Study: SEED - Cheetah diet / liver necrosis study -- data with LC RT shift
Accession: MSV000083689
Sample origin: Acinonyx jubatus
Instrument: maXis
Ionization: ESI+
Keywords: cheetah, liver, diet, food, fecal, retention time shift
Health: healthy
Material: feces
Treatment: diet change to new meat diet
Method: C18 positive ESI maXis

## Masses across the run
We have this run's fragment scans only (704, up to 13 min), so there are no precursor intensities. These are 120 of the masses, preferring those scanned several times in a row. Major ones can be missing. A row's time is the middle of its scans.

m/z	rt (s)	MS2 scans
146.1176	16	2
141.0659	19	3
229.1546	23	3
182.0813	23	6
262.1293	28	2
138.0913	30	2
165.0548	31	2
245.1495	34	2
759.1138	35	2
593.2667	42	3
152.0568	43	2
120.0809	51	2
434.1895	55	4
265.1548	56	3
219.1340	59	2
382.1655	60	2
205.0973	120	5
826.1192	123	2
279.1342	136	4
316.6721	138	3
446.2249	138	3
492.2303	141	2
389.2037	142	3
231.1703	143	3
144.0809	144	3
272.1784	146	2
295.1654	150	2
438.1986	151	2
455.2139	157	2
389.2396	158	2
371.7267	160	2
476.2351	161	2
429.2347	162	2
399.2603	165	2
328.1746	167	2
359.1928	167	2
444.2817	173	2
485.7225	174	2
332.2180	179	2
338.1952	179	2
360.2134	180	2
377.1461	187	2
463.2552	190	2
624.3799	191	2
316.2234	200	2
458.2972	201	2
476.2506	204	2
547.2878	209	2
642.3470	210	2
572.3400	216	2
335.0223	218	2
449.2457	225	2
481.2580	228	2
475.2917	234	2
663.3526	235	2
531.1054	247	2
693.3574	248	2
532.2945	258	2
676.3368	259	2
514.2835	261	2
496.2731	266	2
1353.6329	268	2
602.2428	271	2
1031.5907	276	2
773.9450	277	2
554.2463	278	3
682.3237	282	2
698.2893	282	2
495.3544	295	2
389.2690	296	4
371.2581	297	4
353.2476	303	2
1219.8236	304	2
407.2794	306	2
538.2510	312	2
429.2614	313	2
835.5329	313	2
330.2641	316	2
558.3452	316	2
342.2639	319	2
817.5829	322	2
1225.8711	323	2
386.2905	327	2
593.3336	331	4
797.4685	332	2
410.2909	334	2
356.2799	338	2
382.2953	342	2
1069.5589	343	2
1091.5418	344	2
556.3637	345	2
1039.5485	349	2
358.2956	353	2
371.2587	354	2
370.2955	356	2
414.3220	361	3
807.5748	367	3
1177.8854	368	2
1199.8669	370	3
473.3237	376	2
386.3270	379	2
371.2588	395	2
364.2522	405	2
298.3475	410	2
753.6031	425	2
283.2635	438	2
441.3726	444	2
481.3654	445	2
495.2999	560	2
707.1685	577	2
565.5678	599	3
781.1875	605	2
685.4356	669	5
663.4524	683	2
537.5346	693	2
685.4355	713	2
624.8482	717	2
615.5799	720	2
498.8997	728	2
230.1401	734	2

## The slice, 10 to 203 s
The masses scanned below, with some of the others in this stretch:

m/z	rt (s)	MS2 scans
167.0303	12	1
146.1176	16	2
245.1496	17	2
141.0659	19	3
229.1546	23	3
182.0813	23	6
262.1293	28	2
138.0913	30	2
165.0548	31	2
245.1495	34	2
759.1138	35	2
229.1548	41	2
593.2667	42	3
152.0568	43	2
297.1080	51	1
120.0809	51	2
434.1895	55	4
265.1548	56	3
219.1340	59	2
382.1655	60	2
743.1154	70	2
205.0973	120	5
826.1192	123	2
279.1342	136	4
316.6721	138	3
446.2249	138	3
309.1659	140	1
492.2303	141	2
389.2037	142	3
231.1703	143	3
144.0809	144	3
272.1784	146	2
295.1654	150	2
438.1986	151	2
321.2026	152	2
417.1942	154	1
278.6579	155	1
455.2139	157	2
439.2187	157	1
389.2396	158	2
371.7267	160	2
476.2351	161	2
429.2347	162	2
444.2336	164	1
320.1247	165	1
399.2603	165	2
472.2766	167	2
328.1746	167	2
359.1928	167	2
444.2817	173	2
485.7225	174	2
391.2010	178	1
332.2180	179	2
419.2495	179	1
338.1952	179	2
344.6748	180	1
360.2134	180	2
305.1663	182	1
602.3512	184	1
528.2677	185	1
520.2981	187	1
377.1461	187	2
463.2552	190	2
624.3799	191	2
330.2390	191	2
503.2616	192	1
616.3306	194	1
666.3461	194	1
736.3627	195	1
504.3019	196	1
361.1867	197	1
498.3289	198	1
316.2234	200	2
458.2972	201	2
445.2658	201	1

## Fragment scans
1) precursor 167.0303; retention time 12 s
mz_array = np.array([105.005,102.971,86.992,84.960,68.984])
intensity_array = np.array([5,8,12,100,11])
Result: Reads as inorganic or metal-containing ion.

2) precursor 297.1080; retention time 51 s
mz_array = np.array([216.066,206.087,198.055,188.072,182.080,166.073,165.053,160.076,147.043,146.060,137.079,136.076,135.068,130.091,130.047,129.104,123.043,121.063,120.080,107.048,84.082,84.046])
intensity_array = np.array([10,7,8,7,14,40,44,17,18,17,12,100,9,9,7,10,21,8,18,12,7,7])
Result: [M+H]+ of C13H16N2O6; a weak lead is Aspartyltyrosine, NC(CC(=O)O)C(=O)NC(Cc1ccc(O)cc1)C(=O)O or something close to it.
Ranked candidates for C13H16N2O6 [M+H]+: Aspartyltyrosine, NC(CC(=O)O)C(=O)NC(Cc1ccc(O)cc1)C(=O)O: 0.39; NC(CC(=O)NC(Cc1ccc(O)cc1)C(=O)O)C(=O)O: 0.30; something else: 0.31
Annotated peaks: 84.082 C5H10N+; 120.080 C8H10N+ (loss of C5H7NO6); 136.076 C8H10NO+ (loss of C5H7NO5); 146.060 C9H8NO+ (loss of C4H9NO5); 147.043 C9H7O2+ (loss of C4H10N2O4); 160.076 C10H10NO+ (loss of C3H7NO5); 198.055 C12H8NO2+; 216.066 C12H10NO3+

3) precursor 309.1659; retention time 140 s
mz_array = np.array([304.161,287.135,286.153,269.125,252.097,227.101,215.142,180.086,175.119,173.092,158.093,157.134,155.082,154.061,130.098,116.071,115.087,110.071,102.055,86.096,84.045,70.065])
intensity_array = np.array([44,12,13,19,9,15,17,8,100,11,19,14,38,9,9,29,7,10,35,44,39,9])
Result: Best ion formula, uncertain: C12H25N2O7+. This spectrum alone may not be enough to confirm it.
Ranked candidates for C12H24N2O7 [M+H]+: fructosyl-lysine, NC(CCCCNCC(=O)C(O)C(O)C(O)CO)C(=O)O: 0.46; NC(CCCCNC(C=O)C(O)C(O)C(O)CO)C(=O)O: 0.03; something else: 0.51
Annotated peaks: 70.065 C4H8N+; 84.045 C4H6NO+; 86.096 C5H12N+; 102.055 C4H8NO2+; 115.087 C5H11N2O+ (loss of C7H14O6); 116.071 C5H10NO2+ (loss of C7H15NO5); 155.082 C7H11N2O2+; 157.134 C8H17N2O+ (loss of C4H8O6); 173.092 C7H13N2O3+ (loss of C5H12O4); 180.086 C6H14NO5+ (loss of C6H11NO2)

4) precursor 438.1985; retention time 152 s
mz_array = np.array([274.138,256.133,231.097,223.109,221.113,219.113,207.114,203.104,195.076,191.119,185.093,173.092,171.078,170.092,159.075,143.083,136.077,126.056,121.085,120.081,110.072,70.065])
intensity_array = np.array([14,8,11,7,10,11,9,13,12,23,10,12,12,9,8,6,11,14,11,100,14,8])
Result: Likely formula C19H27N5O7 ([M+H]+, ion C19H28N5O7+). Class: Polypeptides. This scan alone may not settle the call.
Ranked candidates for C19H27N5O7 [M+H]+: NC(=O)CCC(N)C(=O)NC(CO)C(=O)NC(Cc1ccccc1)C(=O)NCC(=O)O (in silico): 0.19; something else: 0.81
Annotated peaks: 70.065 C4H8N+; 110.072 C5H8N3+; 120.081 C8H10N+; 126.056 C6H8NO2+; 136.077 C8H10NO+; 170.092 C7H12N3O2+; 171.078 C10H9N3+•; 173.092 C7H13N2O3+; 185.093 C8H13N2O3+; 191.119 C11H15N2O+; 195.076 C9H11N2O3+; 203.104 C8H15N2O4+; 219.113 C12H15N2O2+; 221.113 C8H17N2O5+; 223.109 C11H15N2O3+; 231.097 C9H15N2O5+; 256.133 C16H18NO2+ (loss of C3H10N4O5)

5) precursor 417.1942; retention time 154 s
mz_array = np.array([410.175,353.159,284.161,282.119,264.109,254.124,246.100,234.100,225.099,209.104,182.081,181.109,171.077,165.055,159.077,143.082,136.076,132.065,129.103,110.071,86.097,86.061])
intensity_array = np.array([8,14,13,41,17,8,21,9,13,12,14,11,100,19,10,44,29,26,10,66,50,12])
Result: By mass alone: 171.077 C7H11N2O3+, 143.082 C6H11N2O2+, 132.065 C5H10NO3+, 129.103 C6H13N2O+, 110.071 C5H8N3+, 86.097 C5H12N+, 86.061 C4H8NO+. Commonly read as 110.071 (histidine immonium), 86.097 (leucine or isoleucine immonium), though other structures fit.

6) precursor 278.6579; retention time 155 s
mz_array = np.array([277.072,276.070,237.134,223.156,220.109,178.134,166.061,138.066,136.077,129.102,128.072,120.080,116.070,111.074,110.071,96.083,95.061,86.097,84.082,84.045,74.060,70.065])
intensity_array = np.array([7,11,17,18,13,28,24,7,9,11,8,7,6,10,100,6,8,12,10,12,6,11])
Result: By mass alone: 74.060 C3H8NO+, 70.065 C4H8N+.

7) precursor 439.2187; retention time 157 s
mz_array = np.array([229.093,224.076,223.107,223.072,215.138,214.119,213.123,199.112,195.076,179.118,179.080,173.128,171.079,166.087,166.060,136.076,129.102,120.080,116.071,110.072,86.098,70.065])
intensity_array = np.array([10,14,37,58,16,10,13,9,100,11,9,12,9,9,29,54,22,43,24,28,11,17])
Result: Likely formula C20H30N4O7 ([M+H]+, ion C20H31N4O7+). Class: Polypeptides. This scan alone may not settle the call.
Ranked candidates for C20H30N4O7 [M+H]+: CC(C)CC(N)C(=O)NC(CO)C(=O)NC(Cc1ccc(O)cc1)C(=O)NCC(=O)O (in silico): 0.10; CCC(C)C(N)C(=O)NC(CO)C(=O)NC(Cc1ccc(O)cc1)C(=O)NCC(=O)O (in silico): 0.05; something else: 0.85
Annotated peaks: 70.065 C4H8N+; 110.072 C5H8N3+; 116.071 C5H10NO2+; 120.080 C8H10N+; 129.102 C6H13N2O+; 136.076 C8H10NO+; 166.087 C9H12NO2+; 173.128 C8H17N2O2+; 179.118 C10H15N2O+; 195.076 C9H11N2O3+; 199.112 C14H15O+; 213.123 C10H17N2O3+; 214.119 C9H16N3O3+; 223.072 C10H11N2O4+; 223.107 C11H15N2O3+; 229.093 C8H13N4O4+

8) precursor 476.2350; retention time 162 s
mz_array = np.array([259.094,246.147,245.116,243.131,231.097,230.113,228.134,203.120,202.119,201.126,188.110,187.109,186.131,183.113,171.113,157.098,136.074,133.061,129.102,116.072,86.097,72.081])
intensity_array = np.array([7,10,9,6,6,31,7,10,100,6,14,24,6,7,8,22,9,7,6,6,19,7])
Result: Likely formula C19H33N5O9 ([M+H]+, ion C19H34N5O9+). This scan alone may not settle the call.
Annotated peaks: 72.081 C4H10N+; 86.097 C5H12N+; 129.102 C6H13N2O+; 133.061 C4H9N2O3+; 157.098 C7H13N2O2+; 171.113 C8H15N2O2+; 183.113 C9H15N2O2+; 187.109 C8H15N2O3+; 202.119 C8H16N3O3+; 228.134 C10H18N3O3+; 243.131 C6H19N4O6+

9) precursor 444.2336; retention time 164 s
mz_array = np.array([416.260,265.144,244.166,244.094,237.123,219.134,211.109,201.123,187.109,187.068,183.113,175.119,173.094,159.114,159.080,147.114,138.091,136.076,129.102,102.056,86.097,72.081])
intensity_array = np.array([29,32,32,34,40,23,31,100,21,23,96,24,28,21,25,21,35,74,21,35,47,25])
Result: By mass alone: 138.091 C8H12NO+, 136.076 C8H10NO+, 129.102 C6H13N2O+. Commonly read as 136.076 (tyrosine immonium), though other structures fit.

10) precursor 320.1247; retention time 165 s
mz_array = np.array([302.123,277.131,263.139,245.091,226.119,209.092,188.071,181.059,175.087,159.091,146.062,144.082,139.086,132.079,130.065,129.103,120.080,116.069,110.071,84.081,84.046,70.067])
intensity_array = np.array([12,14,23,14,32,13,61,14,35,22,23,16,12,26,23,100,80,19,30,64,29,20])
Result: By mass alone: 129.103 C6H13N2O+, 120.080 C8H10N+, 84.081 C5H10N+. Commonly read as 120.080 (phenylalanine immonium), 84.081 (lysine or pipecolate immonium), though other structures fit. Formula candidates: C15H18N3O5+ 0.17.

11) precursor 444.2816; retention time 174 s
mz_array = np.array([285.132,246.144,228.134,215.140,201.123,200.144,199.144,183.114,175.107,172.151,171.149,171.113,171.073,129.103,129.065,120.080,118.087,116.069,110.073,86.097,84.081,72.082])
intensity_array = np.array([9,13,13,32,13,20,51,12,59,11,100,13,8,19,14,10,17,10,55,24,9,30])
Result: Likely formula C20H37N5O6 ([M+H]+, ion C20H38N5O6+).
Ranked candidates for C20H37N5O6 [M+H]+: CC(NC(=O)C(NC(=O)C(N)C(C)C)C(C)C)C(=O)NCC(=O)NC(C(=O)O)C(C)C (in silico): 0.19; something else: 0.81
Annotated peaks: 72.082 C4H10N+; 84.081 C5H10N+; 86.097 C5H12N+; 118.087 C5H12NO2+; 129.065 C5H9N2O2+; 129.103 C6H13N2O+; 171.113 C8H15N2O2+; 171.149 C9H19N2O+; 175.107 C7H15N2O3+; 183.114 C9H15N2O2+; 199.144 C10H19N2O2+; 200.144 C14H18N+; 215.140 C10H19N2O3+; 228.134 C10H18N3O3+

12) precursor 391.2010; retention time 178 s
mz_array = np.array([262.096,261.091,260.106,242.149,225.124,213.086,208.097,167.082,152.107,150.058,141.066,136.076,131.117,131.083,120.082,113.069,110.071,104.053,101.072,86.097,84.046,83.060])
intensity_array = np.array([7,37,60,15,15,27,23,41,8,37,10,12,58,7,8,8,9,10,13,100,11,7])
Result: [M+H]+ of C16H30N4O5S; a weak lead is Leu-Gln-Met, CSCCC(NC(=O)C(CCC(N)=O)NC(=O)C(N)CC(C)C)C(=O)O or something close to it. Class: Polypeptides.
Ranked candidates for C16H30N4O5S [M+H]+: Leu-Gln-Met, CSCCC(NC(=O)C(CCC(N)=O)NC(=O)C(N)CC(C)C)C(=O)O: 0.18; Ile-Gln-Met, CCC(C)C(N)C(=O)NC(CCC(N)=O)C(=O)NC(CCSC)C(=O)O: 0.05; something else: 0.77
Annotated peaks: 83.060 C4H7N2+; 86.097 C5H12N+; 104.053 C4H10NS+; 110.071 C5H8N3+; 131.117 C6H15N2O+; 136.076 C8H10NO+; 141.066 C6H9N2O2+; 150.058 C5H12NO2S+; 152.107 C9H14NO+; 167.082 C8H11N2O2+; 208.097 C11H14NO3+; 213.086 C9H13N2O4+ (loss of C7H18N2OS); 225.124 C11H17N2O3+ (loss of C5H14N2O2S); 261.091 C10H17N2O4S+ (loss of C6H14N2O)

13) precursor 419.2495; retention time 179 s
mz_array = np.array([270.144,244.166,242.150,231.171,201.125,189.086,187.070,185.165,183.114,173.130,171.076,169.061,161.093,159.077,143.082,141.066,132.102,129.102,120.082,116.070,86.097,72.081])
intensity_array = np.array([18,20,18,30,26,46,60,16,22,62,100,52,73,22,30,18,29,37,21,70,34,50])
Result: [M+H]+ of C18H34N4O7; a weak lead is CC(C)CC(NC(=O)C(NC(=O)C(NC(=O)C(N)CO)C(C)O)C(C)C)C(=O)O or something close to it.
Ranked candidates for C18H34N4O7 [M+H]+: CC(C)CC(NC(=O)C(NC(=O)C(NC(=O)C(N)CO)C(C)O)C(C)C)C(=O)O: 0.22; CCC(C)C(NC(=O)C(NC(=O)C(NC(=O)C(N)CO)C(C)O)C(C)C)C(=O)O (in silico): 0.04; something else: 0.74
Annotated peaks: 72.081 C4H10N+; 86.097 C5H12N+; 116.070 C5H10NO2+; 129.102 C6H13N2O+; 132.102 C6H14NO2+; 141.066 C6H9N2O2+; 143.082 C6H11N2O2+; 159.077 C6H11N2O3+; 161.093 C6H13N2O3+; 169.061 C7H9N2O3+; 171.076 C7H11N2O3+; 183.114 C9H15N2O2+; 185.165 C10H21N2O+; 231.171 C11H23N2O3+ (loss of C7H12N2O4); 242.150 C11H20N3O3+ (loss of C7H15NO4); 244.166 C11H22N3O3+ (loss of C7H13NO4); 270.144 C12H20N3O4+ (loss of C6H15NO3)

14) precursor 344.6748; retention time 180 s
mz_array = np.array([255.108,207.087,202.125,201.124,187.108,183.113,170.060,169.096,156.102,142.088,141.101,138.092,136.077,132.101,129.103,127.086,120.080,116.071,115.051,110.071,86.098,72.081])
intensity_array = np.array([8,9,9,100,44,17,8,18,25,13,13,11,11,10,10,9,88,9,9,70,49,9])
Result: By mass alone: 129.103 C6H13N2O+, 116.071 C5H10NO2+, 110.071 C5H8N3+, 72.081 C4H10N+. Commonly read as 110.071 (histidine immonium), though other structures fit.

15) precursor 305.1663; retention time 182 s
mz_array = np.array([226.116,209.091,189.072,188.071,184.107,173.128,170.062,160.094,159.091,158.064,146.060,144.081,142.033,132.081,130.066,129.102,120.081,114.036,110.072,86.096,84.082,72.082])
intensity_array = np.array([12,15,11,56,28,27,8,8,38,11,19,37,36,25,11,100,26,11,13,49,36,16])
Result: By mass alone: 144.081 C10H10N+, 132.081 C9H10N+, 129.102 C6H13N2O+, 120.081 C8H10N+, 86.096 C5H12N+. Commonly read as 120.081 (phenylalanine immonium), 86.096 (leucine or isoleucine immonium), though other structures fit.

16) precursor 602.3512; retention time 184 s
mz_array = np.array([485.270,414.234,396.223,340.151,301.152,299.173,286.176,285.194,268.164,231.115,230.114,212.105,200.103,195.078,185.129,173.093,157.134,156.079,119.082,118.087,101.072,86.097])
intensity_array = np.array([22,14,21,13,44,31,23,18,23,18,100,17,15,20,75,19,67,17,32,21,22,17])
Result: Likely formula C26H47N7O9 ([M+H]+, ion C26H48N7O9+).
Annotated peaks: 86.097 C5H12N+; 101.072 C4H9N2O+; 118.087 C5H12NO2+; 119.082 C4H11N2O2+; 157.134 C8H17N2O+; 173.093 C7H13N2O3+; 185.129 C9H17N2O2+; 195.078 C12H9N3+•; 200.103 C8H14N3O3+; 230.114 C9H16N3O4+; 286.176 C13H24N3O4+; 299.173 C13H23N4O4+; 301.152 C12H21N4O5+; 340.151 C15H22N3O6+; 396.223 C17H34NO9+

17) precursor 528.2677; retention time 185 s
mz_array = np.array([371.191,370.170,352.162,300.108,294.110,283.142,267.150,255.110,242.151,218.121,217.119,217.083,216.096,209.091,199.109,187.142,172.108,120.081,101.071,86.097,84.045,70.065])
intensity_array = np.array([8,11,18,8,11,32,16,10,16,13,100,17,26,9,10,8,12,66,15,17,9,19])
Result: By mass alone: 172.108 C7H14N3O2+, 120.081 C8H10N+, 101.071 C4H9N2O+, 70.065 C4H8N+. Commonly read as 120.081 (phenylalanine immonium), 70.065 (proline immonium), though other structures fit.

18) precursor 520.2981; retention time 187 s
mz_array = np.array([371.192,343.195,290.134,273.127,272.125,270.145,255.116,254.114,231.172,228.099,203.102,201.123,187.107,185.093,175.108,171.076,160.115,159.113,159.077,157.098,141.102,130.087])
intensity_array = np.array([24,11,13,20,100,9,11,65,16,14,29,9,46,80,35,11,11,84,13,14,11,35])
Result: Likely formula C22H41N5O9 ([M+H]+, ion C22H42N5O9+).
Annotated peaks: 130.087 C6H12NO2+; 141.102 C7H13N2O+; 157.098 C7H13N2O2+; 159.077 C6H11N2O3+; 159.113 C7H15N2O2+; 175.108 C7H15N2O3+; 185.093 C8H13N2O3+; 187.107 C8H15N2O3+; 228.099 C9H14N3O4+; 254.114 C11H16N3O4+; 270.145 C12H20N3O4+; 272.125 C11H18N3O5+; 290.134 C11H20N3O6+; 371.192 C16H27N4O6+ (loss of C6H15NO3)

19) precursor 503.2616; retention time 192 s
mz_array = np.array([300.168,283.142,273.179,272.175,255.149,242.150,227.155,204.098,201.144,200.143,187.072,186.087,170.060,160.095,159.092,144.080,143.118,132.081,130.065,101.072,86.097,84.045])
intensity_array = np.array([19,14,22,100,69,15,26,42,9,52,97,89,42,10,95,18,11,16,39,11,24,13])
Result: Likely formula C24H34N6O6 ([M+H]+, ion C24H35N6O6+). Class: Polypeptides.
Ranked candidates for C24H34N6O6 [M+H]+: CC(C)CC(NC(=O)C(N)Cc1c[nH]c2ccccc12)C(=O)NC(CCC(N)=O)C(=O)NCC(=O)O (in silico): 0.14; CCC(C)C(NC(=O)C(N)Cc1c[nH]c2ccccc12)C(=O)NC(CCC(N)=O)C(=O)NCC(=O)O (in silico): 0.05; something else: 0.81
Annotated peaks: 84.045 C4H6NO+; 86.097 C5H12N+; 130.065 C9H8N+; 132.081 C9H10N+; 143.118 C7H15N2O+; 144.080 C10H10N+; 159.092 C10H11N2+; 170.060 C11H8NO+; 186.087 C7H12N3O3+; 200.143 C14H18N+; 204.098 C7H14N3O4+; 227.155 C15H19N2+; 242.150 C11H20N3O3+; 255.149 C16H19N2O+; 272.175 C14H20N6+•; 300.168 C14H24N2O5+•

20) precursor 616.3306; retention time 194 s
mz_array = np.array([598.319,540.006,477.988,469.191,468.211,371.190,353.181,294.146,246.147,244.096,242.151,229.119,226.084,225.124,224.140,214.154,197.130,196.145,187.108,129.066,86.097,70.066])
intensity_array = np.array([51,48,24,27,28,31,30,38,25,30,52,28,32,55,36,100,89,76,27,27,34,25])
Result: Likely formula C26H45N7O10 ([M+H]+, ion C26H46N7O10+).
Annotated peaks: 70.066 C4H8N+; 86.097 C5H12N+; 129.066 C5H9N2O2+; 187.108 C8H15N2O3+; 196.145 C10H18N3O+; 224.140 C11H18N3O2+; 225.124 C11H17N2O3+; 226.084 C10H8N7+; 229.119 C10H17N2O4+; 242.151 C11H20N3O3+; 244.096 C12H12N4O2+•; 246.147 C11H16N7+; 353.181 C15H29O9+; 469.191 C18H27N7O8+•; 598.319 C26H44N7O9+ (loss of H2O)

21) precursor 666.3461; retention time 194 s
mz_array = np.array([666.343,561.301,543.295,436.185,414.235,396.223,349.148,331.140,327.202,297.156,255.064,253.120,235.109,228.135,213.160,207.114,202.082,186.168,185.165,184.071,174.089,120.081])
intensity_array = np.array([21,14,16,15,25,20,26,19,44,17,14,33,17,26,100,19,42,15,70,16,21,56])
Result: Likely formula C30H47N7O10 ([M+H]+, ion C30H48N7O10+). Class: Polypeptides.
Ranked candidates for C30H47N7O10 [M+H]+: CC(C)CC(NC(=O)C(N)C(C)C)C(=O)NC(CC(N)=O)C(=O)NC(CO)C(=O)NC(Cc1ccccc1)C(=O)NC(CO)C(=O)O (in silico): 0.13; something else: 0.87
Annotated peaks: 120.081 C8H10N+; 184.071 C7H10N3O3+; 185.165 C10H21N2O+; 202.082 C7H12N3O4+; 213.160 C11H21N2O2+; 228.135 C10H18N3O3+; 235.109 C12H15N2O3+; 253.120 C13H13N6+; 255.064 C11H7N6O2+; 297.156 C13H21N4O4+; 349.148 C11H21N6O7+; 396.223 C17H34NO9+; 436.185 C21H28N2O8+•; 561.301 C24H43N5O10+•; 666.343 precursor

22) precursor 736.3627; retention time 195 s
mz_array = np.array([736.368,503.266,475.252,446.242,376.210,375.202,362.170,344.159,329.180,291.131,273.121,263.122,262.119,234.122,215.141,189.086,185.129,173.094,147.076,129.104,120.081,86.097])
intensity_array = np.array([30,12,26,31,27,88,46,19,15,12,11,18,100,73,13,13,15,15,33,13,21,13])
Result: By mass alone: 147.076 C5H11N2O3+, 120.081 C8H10N+. Commonly read as 120.081 (phenylalanine immonium), though other structures fit.

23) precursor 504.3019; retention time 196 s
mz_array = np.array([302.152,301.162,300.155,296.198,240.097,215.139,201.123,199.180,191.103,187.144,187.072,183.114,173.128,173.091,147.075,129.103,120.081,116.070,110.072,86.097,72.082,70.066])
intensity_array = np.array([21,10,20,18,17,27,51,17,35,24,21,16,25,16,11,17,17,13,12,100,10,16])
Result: Likely formula C22H41N5O8 ([M+H]+, ion C22H42N5O8+). This scan alone may not settle the call.
Annotated peaks: 70.066 C4H8N+; 72.082 C4H10N+; 86.097 C5H12N+; 110.072 C5H8N3+; 116.070 C5H10NO2+; 120.081 C8H10N+; 129.103 C6H13N2O+; 173.128 C8H17N2O2+; 183.114 C9H15N2O2+; 187.072 C7H11N2O4+; 187.144 C9H19N2O2+; 191.103 C7H15N2O4+; 201.123 C9H17N2O3+; 215.139 C10H19N2O3+; 296.198 C15H26N3O3+; 300.155 C13H22N3O5+; 301.162 C10H25N2O8+

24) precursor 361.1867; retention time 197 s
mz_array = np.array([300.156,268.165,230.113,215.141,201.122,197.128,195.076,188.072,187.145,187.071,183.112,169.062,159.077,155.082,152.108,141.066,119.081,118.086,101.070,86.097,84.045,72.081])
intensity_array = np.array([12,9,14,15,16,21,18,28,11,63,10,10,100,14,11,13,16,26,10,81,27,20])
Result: By mass alone: 159.077 C6H11N2O3+, 155.082 C7H11N2O2+, 152.108 C9H14NO+, 119.081 C4H11N2O2+, 118.086 C5H12NO2+, 84.045 C4H6NO+, 72.081 C4H10N+. Commonly read as 84.045 (glutamate or glutamine fragment), though other structures fit.

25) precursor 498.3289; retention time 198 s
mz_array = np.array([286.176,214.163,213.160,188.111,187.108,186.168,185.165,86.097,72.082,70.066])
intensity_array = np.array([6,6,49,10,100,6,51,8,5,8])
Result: Likely formula C24H43N5O6 ([M+H]+, ion C24H44N5O6+).
Annotated peaks: 70.066 C4H8N+; 72.082 C4H10N+; 86.097 C5H12N+; 185.165 C10H21N2O+; 187.108 C8H15N2O3+; 213.160 C11H21N2O2+; 286.176 C13H24N3O4+

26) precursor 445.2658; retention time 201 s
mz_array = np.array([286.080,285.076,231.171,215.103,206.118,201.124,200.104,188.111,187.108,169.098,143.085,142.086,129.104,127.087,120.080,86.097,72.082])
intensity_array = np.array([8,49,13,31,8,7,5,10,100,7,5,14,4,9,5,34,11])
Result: Likely formula C20H36N4O7 ([M+H]+, ion C20H37N4O7+). Class: Polypeptides.
Ranked candidates for C20H36N4O7 [M+H]+: CC(C)CC(NC(=O)C(NC(=O)C(N)CC(=O)O)C(C)C)C(=O)NC(C(=O)O)C(C)C (in silico): 0.16; CCC(C)C(NC(=O)C(NC(=O)C(N)CC(=O)O)C(C)C)C(=O)NC(C(=O)O)C(C)C (in silico): 0.05; something else: 0.79
Annotated peaks: 72.082 C4H10N+; 86.097 C5H12N+; 120.080 C8H10N+; 127.087 C6H11N2O+; 142.086 C7H12NO2+; 169.098 C8H13N2O2+; 187.108 C8H15N2O3+; 200.104 C8H14N3O3+; 201.124 C9H17N2O3+; 206.118 C12H16NO2+; 215.103 C9H15N2O4+; 231.171 C11H23N2O3+

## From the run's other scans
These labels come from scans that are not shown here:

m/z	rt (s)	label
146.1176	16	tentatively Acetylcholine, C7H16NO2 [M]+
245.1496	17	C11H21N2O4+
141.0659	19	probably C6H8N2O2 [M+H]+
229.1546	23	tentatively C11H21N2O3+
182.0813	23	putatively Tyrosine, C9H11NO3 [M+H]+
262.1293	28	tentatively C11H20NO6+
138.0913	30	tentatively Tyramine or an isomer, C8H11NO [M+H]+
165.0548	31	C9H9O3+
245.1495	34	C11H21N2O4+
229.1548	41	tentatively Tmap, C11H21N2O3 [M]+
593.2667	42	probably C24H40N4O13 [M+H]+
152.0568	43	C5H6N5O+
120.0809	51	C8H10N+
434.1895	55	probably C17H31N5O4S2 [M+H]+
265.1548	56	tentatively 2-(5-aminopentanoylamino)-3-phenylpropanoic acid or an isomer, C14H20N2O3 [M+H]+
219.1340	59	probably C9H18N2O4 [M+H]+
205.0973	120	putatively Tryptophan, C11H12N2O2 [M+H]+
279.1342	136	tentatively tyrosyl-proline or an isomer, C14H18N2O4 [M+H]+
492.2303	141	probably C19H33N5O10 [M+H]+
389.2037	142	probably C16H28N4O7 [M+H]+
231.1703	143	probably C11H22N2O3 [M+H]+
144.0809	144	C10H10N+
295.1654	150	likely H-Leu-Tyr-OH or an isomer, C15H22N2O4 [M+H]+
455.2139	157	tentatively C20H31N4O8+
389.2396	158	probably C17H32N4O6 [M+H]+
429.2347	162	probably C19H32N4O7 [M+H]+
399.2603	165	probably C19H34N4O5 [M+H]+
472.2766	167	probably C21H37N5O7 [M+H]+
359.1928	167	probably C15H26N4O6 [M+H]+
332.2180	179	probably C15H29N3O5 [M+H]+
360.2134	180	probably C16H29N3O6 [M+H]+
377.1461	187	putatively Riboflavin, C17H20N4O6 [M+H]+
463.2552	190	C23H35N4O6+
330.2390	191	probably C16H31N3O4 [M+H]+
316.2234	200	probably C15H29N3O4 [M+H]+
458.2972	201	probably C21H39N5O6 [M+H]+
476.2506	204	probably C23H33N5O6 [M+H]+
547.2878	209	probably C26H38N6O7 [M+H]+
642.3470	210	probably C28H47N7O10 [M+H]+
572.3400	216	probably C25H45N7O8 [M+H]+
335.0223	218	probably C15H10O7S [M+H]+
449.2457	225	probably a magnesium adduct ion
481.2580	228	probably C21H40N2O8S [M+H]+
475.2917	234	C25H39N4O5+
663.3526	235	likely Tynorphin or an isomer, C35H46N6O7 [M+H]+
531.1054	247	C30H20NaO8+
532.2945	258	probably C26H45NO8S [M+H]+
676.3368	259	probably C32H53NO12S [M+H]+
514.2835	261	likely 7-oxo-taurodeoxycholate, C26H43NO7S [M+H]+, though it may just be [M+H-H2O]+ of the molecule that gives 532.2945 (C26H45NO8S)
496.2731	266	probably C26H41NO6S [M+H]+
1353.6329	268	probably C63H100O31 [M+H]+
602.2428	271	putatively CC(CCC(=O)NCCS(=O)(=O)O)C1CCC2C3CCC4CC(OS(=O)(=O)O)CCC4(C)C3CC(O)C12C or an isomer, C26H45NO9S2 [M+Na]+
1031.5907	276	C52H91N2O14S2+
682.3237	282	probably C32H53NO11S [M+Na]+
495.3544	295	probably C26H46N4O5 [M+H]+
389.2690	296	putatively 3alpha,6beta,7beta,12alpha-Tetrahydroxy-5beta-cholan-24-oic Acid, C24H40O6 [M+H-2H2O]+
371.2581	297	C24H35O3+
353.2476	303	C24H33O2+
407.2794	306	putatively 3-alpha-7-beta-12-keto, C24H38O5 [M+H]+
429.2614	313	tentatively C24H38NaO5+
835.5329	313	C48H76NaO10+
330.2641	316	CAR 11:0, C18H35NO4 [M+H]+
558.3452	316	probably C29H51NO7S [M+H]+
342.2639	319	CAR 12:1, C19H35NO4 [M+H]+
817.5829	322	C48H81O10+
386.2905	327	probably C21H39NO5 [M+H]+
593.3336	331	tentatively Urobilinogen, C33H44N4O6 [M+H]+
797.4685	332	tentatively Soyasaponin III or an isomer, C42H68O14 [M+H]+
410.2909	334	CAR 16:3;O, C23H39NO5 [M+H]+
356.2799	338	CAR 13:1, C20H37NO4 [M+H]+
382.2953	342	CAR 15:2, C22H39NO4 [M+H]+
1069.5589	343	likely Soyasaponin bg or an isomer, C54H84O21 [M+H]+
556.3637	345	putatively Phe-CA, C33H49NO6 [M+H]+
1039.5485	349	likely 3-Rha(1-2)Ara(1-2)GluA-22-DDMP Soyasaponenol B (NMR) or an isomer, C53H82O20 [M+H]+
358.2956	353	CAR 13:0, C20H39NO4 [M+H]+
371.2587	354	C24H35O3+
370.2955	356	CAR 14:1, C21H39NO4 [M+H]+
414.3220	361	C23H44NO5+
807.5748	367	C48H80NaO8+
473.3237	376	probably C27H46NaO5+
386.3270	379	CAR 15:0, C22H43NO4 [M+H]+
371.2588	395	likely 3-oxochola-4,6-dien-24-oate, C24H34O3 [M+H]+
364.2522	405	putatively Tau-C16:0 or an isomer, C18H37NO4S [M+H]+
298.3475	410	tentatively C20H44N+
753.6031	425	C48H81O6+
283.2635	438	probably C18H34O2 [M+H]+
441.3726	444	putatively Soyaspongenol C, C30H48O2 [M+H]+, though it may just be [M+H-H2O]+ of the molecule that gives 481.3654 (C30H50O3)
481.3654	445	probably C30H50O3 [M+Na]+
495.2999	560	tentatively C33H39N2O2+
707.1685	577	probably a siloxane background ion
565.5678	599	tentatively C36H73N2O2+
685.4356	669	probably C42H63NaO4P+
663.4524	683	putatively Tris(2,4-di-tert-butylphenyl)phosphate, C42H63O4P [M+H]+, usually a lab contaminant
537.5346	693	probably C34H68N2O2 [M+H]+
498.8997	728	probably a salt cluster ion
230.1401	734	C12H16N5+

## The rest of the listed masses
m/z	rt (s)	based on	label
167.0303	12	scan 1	probably an inorganic or metal-containing ion
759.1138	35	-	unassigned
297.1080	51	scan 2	tentatively Aspartyltyrosine or an isomer, C13H16N2O6 [M+H]+
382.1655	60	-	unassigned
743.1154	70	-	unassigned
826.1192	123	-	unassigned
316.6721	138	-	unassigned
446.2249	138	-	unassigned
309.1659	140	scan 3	tentatively C12H25N2O7+
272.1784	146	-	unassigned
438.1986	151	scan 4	probably C19H27N5O7 [M+H]+
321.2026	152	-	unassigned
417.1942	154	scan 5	unassigned
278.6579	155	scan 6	unassigned
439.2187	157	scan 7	probably C20H30N4O7 [M+H]+
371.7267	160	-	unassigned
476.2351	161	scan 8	probably C19H33N5O9 [M+H]+
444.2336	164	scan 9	unassigned
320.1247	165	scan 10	unassigned
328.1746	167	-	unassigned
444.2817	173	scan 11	probably C20H37N5O6 [M+H]+
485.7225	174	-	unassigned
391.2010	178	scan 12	tentatively Leu-Gln-Met or an isomer, C16H30N4O5S [M+H]+
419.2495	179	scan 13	tentatively CC(C)CC(NC(=O)C(NC(=O)C(NC(=O)C(N)CO)C(C)O)C(C)C)C(=O)O or an isomer, C18H34N4O7 [M+H]+
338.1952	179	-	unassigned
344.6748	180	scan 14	unassigned
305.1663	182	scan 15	unassigned
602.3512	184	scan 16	probably C26H47N7O9 [M+H]+
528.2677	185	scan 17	unassigned
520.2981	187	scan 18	probably C22H41N5O9 [M+H]+
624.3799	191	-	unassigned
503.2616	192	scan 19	probably C24H34N6O6 [M+H]+
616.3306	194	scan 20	probably C26H45N7O10 [M+H]+
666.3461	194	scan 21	probably C30H47N7O10 [M+H]+
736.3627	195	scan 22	unassigned
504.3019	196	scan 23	probably C22H41N5O8 [M+H]+
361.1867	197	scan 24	unassigned
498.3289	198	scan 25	probably C24H43N5O6 [M+H]+
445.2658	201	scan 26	probably C20H36N4O7 [M+H]+
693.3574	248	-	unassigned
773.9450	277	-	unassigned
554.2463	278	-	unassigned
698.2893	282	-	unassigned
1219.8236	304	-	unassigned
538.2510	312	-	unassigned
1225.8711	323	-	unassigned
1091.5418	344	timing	probably [M+Na]+ of the molecule that gives 1069.5589 (likely Soyasaponin bg or an isomer)
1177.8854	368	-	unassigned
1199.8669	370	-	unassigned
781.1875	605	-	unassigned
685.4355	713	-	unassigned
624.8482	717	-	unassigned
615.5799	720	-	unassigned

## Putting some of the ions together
- At 343 s, 2 masses probably come from one molecule, likely Soyasaponin bg or an isomer (C54H84O21): 1069.5589 [M+H]+ and 1091.5418 [M+Na]+.